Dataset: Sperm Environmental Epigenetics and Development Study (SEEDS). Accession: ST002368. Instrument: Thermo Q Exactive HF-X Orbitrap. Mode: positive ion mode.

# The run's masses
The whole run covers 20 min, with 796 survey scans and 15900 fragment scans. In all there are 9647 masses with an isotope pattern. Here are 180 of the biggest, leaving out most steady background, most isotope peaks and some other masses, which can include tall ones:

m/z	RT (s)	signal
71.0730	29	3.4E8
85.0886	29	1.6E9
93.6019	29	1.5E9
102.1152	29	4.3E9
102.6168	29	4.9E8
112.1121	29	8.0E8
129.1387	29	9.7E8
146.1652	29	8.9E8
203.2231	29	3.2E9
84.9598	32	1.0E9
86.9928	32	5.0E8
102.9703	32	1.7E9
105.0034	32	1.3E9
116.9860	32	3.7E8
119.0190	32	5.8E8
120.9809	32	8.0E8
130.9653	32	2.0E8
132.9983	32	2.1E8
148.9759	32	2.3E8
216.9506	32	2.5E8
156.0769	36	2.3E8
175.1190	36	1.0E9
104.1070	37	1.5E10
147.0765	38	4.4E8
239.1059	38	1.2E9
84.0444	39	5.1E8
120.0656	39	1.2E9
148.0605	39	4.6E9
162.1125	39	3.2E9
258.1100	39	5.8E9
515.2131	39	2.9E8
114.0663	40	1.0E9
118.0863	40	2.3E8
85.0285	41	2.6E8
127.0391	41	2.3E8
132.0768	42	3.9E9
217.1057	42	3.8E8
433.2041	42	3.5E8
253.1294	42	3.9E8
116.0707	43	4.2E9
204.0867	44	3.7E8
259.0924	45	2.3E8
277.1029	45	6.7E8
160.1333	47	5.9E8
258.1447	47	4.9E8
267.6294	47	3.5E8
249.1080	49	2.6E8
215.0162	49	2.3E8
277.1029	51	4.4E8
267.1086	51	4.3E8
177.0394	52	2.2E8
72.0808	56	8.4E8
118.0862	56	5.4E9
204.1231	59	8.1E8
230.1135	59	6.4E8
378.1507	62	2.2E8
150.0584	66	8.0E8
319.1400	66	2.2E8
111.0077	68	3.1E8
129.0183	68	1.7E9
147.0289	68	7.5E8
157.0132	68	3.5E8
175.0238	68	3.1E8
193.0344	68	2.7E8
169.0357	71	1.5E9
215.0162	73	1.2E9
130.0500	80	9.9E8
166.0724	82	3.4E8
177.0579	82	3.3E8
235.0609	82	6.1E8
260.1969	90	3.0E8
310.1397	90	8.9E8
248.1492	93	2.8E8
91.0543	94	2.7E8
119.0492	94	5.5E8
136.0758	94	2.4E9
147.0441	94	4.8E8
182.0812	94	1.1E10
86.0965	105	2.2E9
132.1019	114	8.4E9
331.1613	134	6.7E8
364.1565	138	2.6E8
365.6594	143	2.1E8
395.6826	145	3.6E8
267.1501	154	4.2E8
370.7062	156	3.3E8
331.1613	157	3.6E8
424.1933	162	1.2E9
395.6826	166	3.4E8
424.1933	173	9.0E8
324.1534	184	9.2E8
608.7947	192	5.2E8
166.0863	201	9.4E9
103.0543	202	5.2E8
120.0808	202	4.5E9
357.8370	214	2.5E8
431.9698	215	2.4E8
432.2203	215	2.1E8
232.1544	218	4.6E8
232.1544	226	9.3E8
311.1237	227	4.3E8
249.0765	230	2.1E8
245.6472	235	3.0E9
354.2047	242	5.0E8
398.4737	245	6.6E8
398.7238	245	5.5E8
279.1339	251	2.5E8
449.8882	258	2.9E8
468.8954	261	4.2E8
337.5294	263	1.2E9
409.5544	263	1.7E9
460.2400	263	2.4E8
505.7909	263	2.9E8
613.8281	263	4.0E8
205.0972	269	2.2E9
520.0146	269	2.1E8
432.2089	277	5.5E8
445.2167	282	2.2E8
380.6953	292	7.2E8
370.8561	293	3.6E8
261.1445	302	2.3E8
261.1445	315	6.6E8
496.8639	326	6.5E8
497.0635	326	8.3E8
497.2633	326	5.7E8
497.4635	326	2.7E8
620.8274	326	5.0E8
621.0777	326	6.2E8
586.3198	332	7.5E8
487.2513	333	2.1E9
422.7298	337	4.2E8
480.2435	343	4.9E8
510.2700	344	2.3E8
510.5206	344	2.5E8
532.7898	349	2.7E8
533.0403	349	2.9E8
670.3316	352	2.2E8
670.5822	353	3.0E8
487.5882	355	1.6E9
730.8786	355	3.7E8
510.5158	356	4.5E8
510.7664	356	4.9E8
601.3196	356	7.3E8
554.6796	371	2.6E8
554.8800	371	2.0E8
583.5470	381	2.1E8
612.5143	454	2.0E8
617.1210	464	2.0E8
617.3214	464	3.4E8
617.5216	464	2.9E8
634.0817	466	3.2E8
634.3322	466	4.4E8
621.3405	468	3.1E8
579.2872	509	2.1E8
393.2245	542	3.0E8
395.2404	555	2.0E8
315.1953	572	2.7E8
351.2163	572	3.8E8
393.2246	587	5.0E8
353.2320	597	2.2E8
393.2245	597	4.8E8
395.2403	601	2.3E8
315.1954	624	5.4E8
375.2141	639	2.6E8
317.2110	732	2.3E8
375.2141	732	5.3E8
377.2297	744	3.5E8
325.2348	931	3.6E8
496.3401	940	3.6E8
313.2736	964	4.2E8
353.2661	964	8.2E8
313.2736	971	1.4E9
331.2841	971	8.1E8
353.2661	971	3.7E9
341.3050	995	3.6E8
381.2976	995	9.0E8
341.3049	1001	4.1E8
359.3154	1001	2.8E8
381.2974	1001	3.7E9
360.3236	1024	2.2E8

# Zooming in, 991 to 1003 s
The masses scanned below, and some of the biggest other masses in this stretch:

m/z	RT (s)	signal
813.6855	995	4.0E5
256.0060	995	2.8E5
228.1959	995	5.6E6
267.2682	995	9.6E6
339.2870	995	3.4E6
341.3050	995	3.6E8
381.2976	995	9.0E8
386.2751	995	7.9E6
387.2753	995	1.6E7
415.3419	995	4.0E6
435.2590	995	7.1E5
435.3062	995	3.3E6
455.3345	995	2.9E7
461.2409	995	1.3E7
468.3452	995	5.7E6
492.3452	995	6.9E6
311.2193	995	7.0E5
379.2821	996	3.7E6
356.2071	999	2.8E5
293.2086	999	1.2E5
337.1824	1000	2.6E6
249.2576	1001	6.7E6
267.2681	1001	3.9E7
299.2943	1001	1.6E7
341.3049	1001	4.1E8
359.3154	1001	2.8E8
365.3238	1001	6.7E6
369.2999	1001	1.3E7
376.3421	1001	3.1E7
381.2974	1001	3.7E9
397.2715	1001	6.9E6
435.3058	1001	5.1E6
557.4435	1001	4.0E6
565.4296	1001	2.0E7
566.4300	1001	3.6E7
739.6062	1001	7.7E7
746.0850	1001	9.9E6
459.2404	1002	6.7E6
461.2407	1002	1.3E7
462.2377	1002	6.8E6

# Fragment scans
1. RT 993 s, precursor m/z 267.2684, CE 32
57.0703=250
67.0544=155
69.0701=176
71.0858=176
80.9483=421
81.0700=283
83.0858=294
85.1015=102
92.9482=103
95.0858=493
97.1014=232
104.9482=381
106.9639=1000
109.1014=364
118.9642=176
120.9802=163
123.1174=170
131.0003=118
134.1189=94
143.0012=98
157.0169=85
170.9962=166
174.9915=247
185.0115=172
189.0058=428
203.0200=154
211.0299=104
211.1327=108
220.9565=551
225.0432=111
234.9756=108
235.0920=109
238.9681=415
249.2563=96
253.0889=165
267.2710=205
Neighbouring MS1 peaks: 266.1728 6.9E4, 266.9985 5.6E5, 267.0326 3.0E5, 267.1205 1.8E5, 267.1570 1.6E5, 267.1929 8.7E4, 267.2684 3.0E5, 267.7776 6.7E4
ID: Ion formula probably C18H35O+. Some main peaks are unassigned, so the spectrum may be mixed. The spectrum may be mixed.

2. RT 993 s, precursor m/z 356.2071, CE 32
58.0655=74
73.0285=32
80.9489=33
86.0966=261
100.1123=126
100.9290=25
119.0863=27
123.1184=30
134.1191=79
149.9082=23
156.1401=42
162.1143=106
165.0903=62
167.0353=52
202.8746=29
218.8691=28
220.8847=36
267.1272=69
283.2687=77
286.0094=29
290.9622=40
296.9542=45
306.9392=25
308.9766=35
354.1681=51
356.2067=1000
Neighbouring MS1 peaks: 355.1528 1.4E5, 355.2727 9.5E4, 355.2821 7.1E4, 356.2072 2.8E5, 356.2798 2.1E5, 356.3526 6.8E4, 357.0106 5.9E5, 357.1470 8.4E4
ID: By mass alone: 100.1123 C6H14N+, 86.0966 C5H12N+, 73.0285 C3H5O2+, 58.0655 C3H8N+. Possible markers: 86.0966 (leucine or isoleucine immonium). No confident formula. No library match.

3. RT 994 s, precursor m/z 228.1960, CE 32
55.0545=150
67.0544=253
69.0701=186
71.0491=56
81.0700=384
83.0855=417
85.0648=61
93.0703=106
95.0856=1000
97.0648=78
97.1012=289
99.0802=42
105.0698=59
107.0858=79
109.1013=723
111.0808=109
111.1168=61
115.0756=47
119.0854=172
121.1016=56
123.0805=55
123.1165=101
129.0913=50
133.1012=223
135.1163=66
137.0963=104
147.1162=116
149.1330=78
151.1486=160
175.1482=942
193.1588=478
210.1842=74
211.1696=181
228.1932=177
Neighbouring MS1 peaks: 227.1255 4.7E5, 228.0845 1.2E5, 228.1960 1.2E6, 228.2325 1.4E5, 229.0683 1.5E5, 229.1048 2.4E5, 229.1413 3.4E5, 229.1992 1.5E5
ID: Ion formula C13H26NO2+; adduct and structure open. (p = 1.00). Likely class: Fatty Acyls.
Fragment ions:
  55.0545 C4H7+ (C9H19NO2 lost)
  67.0544 C5H7+ (C8H19NO2 lost)
  69.0701 C5H9+ (C8H17NO2 lost)
  71.0491 C4H7O+ (C9H19NO lost)
  81.0700 C6H9+ (C7H17NO2 lost)
  83.0855 C6H11+ (C7H15NO2 lost)
  85.0648 C5H9O+ (C8H17NO lost)
  93.0703 C7H9+
  95.0856 C7H11+ (C6H15NO2 lost)
  97.0648 C6H9O+ (C7H17NO lost)
  97.1012 C7H13+ (C6H13NO2 lost)
  99.0802 C6H11O+ (C7H15NO lost)
  105.0698 C8H9+
  107.0858 C8H11+
  109.1013 C8H13+ (C5H13NO2 lost)
  111.0808 C7H11O+ (C6H15NO lost)
  111.1168 C8H15+ (C5H11NO2 lost)
  115.0756 C6H11O2+ (C7H15N lost)
  119.0854 C9H11+
  121.1016 C9H13+
  123.0805 C8H11O+
  123.1165 C9H15+ (C4H11NO2 lost)
  129.0913 C7H13O2+ (C6H13N lost)
  133.1012 C10H13+
  135.1163 C10H15+
  147.1162 C11H15+
  149.1330 C11H17+
  151.1486 C11H19+ (C2H7NO2 lost)
  175.1482 C13H19+ (2 H2O + NH3 lost)
  193.1588 C13H21O+ (H2O + NH3 lost)
  211.1696 C13H23O2+ (NH3 lost)

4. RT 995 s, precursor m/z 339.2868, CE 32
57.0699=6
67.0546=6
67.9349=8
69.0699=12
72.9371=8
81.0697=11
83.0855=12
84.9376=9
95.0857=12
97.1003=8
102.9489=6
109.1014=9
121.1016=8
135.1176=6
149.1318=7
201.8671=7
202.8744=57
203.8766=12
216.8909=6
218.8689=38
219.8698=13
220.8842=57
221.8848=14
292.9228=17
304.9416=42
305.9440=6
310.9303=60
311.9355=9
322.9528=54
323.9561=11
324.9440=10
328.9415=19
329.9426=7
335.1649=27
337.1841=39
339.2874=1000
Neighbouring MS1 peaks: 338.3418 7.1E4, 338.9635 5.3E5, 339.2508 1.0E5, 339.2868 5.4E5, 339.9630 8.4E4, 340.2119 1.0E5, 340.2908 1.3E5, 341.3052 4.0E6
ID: By mass alone: 121.1016 C9H13+, 109.1014 C8H13+, 95.0857 C7H11+, 83.0855 C6H11+, 81.0697 C6H9+, 69.0699 C5H9+, 67.0546 C5H7+, 57.0699 C4H9+. No confident formula. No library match. The spectrum may be mixed.

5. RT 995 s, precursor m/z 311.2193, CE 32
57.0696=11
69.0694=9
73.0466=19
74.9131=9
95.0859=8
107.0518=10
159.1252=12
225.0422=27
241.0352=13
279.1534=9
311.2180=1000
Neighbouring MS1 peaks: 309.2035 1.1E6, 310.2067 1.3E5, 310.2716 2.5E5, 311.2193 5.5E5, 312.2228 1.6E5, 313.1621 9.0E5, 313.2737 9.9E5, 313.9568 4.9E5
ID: Reads as siloxane background ion. (p = 0.95)

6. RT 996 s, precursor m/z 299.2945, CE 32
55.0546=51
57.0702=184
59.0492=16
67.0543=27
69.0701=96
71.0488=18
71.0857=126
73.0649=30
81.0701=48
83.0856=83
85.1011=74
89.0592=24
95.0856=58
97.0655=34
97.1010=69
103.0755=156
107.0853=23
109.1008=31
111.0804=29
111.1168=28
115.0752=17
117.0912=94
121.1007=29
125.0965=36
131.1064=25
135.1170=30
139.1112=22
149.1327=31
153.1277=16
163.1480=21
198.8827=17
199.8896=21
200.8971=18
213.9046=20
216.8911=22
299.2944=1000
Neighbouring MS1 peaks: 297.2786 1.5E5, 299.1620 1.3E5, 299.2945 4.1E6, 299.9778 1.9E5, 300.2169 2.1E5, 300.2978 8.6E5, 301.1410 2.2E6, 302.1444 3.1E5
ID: Likely formula C19H38O2 ([M+H]+, ion C19H39O2+). (p = 0.94). Likely class: Fatty Acyls.
Fragment ions:
  55.0546 C4H7+
  57.0702 C4H9+
  59.0492 C3H7O+
  67.0543 C5H7+
  69.0701 C5H9+
  71.0488 C4H7O+
  71.0857 C5H11+
  73.0649 C4H9O+
  81.0701 C6H9+
  83.0856 C6H11+
  85.1011 C6H13+
  95.0856 C7H11+
  97.0655 C6H9O+
  97.1010 C7H13+
  103.0755 C5H11O2+ (C14H28 lost)
  107.0853 C8H11+
  109.1008 C8H13+
  111.0804 C7H11O+
  111.1168 C8H15+ (C11H24O2 lost)
  115.0752 C6H11O2+ (C13H28 lost)
  117.0912 C6H13O2+ (C13H26 lost)
  121.1007 C9H13+
  125.0965 C8H13O+
  131.1064 C7H15O2+ (C12H24 lost)
  135.1170 C10H15+
  139.1112 C9H15O+
  149.1327 C11H17+
  153.1277 C10H17O+
  163.1480 C12H19+
  299.2944 C19H39O2+ precursor

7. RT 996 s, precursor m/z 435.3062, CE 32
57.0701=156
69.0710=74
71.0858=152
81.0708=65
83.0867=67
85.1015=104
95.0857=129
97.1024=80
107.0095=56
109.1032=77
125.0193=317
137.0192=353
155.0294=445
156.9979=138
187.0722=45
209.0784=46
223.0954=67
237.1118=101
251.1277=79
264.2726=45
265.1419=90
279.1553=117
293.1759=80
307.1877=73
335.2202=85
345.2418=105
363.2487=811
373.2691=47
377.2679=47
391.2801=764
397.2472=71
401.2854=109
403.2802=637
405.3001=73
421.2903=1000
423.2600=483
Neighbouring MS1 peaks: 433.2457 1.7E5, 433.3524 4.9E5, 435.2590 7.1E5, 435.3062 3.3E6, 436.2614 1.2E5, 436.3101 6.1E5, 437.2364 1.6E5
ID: Losses from the precursor: CH4O to 403.2802. By mass alone: 95.0857 C7H11+, 85.1015 C6H13+, 71.0858 C5H11+, 57.0701 C4H9+. Ranked ion formulas (unconfirmed): C21H43N2O7+ 0.34. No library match.

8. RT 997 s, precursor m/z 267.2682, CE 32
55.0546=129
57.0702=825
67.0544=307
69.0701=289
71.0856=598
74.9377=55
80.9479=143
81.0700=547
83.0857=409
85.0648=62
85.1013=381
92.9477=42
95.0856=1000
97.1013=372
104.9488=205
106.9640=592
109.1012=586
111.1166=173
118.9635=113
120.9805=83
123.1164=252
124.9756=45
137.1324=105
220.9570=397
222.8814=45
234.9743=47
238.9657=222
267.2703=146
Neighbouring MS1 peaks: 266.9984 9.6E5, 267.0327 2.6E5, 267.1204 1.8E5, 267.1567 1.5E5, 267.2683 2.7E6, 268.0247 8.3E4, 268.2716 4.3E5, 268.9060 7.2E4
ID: Ion formula C18H35O+; adduct and structure open. (p = 1.00). Likely class: Fatty Acyls.
Fragment ions:
  55.0546 C4H7+
  57.0702 C4H9+
  67.0544 C5H7+
  69.0701 C5H9+ (C13H26O lost)
  71.0856 C5H11+ (C13H24O lost)
  81.0700 C6H9+ (C12H26O lost)
  83.0857 C6H11+ (C12H24O lost)
  85.0648 C5H9O+ (C13H26 lost)
  85.1013 C6H13+ (C12H22O lost)
  95.0856 C7H11+ (C11H24O lost)
  97.1013 C7H13+ (C11H22O lost)
  109.1012 C8H13+ (C10H22O lost)
  111.1166 C8H15+ (C10H20O lost)
  123.1164 C9H15+ (C9H20O lost)
  137.1324 C10H17+ (C8H18O lost)
  267.2703 C18H35O+ precursor

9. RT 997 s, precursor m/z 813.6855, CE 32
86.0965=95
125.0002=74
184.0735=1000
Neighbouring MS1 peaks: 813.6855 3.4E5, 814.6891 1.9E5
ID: [M+H]+ of SM 42:2;O2, C47H93N2O6P (rule-based lipid annotation). Sum composition; the individual chains are not resolved.
Fragment ions:
  86.0965 C5H12N+
  125.0002 C2H6O4P+
  184.0735 C5H15NO4P+

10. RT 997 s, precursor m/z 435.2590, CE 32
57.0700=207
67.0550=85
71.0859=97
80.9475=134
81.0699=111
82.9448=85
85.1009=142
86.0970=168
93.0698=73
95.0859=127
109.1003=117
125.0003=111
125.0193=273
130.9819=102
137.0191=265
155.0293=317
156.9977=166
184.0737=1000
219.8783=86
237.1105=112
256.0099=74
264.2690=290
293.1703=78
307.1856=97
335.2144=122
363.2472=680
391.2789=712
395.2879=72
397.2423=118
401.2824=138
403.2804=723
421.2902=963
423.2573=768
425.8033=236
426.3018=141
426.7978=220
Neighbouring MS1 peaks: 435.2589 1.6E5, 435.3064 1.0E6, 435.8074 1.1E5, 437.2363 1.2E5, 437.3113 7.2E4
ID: By mass alone: 95.0859 C7H11+, 93.0698 C7H9+, 86.0970 C5H12N+, 85.1009 C6H13+, 81.0699 C6H9+, 71.0859 C5H11+, 57.0700 C4H9+. No confident formula. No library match. The spectrum may be mixed.

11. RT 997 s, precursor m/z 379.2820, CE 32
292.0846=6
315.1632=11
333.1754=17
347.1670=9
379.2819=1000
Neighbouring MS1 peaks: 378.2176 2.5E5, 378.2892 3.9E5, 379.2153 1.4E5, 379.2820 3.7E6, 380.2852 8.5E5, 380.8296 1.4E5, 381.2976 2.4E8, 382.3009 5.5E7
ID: Ion formula C21H40NaO4+; adduct and structure open. Another ion of the same compound would help confirm this.

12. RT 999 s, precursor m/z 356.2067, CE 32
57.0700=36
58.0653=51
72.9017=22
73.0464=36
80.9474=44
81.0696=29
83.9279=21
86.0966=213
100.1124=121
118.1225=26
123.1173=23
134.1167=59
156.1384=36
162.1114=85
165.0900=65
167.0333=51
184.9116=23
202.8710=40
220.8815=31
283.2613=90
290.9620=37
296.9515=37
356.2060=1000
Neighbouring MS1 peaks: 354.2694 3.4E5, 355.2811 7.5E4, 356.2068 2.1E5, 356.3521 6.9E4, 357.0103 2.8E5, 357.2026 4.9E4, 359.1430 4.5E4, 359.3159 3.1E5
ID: By mass alone: 156.1384 C9H18NO+, 123.1173 C9H15+, 118.1225 C6H16NO+, 100.1124 C6H14N+, 86.0966 C5H12N+, 81.0696 C6H9+, 58.0653 C3H8N+, 57.0700 C4H9+. Possible markers: 86.0966 (leucine or isoleucine immonium). No confident formula. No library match.

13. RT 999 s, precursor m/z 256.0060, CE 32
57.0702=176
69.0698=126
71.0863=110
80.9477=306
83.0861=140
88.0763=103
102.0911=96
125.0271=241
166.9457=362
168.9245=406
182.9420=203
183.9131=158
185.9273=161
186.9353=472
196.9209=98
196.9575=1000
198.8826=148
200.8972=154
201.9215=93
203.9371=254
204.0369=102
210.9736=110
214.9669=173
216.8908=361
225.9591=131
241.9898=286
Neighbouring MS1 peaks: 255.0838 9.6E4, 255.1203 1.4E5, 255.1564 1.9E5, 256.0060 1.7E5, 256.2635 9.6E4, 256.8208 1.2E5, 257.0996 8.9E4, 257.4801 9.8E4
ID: Reads as inorganic or metal-containing ion. (p = 0.80)

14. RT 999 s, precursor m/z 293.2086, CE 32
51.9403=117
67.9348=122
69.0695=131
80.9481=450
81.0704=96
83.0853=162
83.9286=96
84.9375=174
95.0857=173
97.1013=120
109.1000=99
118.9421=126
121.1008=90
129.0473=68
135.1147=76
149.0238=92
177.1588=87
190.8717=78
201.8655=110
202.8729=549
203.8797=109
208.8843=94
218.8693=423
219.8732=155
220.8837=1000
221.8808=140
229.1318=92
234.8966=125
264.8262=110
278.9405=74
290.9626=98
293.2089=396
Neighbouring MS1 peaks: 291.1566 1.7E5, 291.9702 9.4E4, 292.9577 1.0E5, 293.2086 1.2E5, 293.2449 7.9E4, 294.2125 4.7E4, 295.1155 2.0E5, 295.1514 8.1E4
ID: Reads as inorganic or metal-containing ion. (p = 0.80) The spectrum may be mixed.

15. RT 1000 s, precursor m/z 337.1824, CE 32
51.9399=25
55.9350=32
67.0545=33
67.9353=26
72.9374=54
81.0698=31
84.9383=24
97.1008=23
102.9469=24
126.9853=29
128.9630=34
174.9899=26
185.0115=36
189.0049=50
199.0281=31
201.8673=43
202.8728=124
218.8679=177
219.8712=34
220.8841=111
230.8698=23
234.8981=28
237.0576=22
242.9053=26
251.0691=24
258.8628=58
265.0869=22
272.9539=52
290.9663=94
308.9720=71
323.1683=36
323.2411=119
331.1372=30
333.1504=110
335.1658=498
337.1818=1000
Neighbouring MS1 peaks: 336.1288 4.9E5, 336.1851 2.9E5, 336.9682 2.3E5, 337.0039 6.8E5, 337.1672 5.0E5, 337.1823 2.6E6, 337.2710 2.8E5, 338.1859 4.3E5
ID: By mass alone: 81.0698 C6H9+, 67.0545 C5H7+. No confident formula. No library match.

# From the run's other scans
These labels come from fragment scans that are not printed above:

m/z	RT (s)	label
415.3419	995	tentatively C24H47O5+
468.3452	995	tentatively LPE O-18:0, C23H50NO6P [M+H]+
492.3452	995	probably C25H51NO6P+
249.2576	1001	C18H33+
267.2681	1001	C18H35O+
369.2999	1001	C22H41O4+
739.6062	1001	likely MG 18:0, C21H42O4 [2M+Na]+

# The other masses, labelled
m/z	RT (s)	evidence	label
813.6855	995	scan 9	SM 42:2;O2, C47H93N2O6P [M+H]+
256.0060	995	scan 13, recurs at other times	probably an inorganic or metal-containing ion (perhaps background, or a peak's tail)
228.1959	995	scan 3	C13H26NO2+
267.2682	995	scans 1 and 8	tentatively C18H35O+ (the spectrum may be mixed)
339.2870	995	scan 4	unknown
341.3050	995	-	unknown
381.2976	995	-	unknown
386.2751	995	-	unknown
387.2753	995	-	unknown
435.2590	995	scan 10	unknown
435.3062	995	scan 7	unknown
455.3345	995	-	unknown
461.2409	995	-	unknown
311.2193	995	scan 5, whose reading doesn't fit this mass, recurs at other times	unknown (perhaps background, or a peak's tail)
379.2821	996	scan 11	probably C21H40NaO4+
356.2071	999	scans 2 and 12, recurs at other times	unknown (perhaps background, or a peak's tail)
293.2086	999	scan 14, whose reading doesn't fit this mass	unknown
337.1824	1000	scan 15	unknown
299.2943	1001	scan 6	probably C19H38O2 [M+H]+
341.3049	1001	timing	probably [M+H-H2O]+ of the molecule that gives 739.6062 (likely MG 18:0)
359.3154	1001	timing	probably [M+H]+ of the molecule that gives 739.6062 (likely MG 18:0)
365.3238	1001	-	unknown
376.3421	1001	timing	probably [M+NH4]+ of the molecule that gives 739.6062 (likely MG 18:0)
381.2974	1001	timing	probably [M+Na]+ of the molecule that gives 739.6062 (likely MG 18:0)
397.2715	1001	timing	probably [M+K]+ of the molecule that gives 739.6062 (likely MG 18:0)
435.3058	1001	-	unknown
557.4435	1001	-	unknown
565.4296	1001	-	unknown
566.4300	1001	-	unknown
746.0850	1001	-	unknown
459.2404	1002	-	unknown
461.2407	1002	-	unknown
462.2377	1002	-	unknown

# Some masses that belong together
- At 1001 s, 6 masses probably come from one molecule, likely MG 18:0 (C21H42O4): 739.6062 [2M+Na]+, 359.3154 [M+H]+, 381.2974 [M+Na]+, 376.3421 [M+NH4]+, 397.2715 [M+K]+ and 341.3049 [M+H-H2O]+.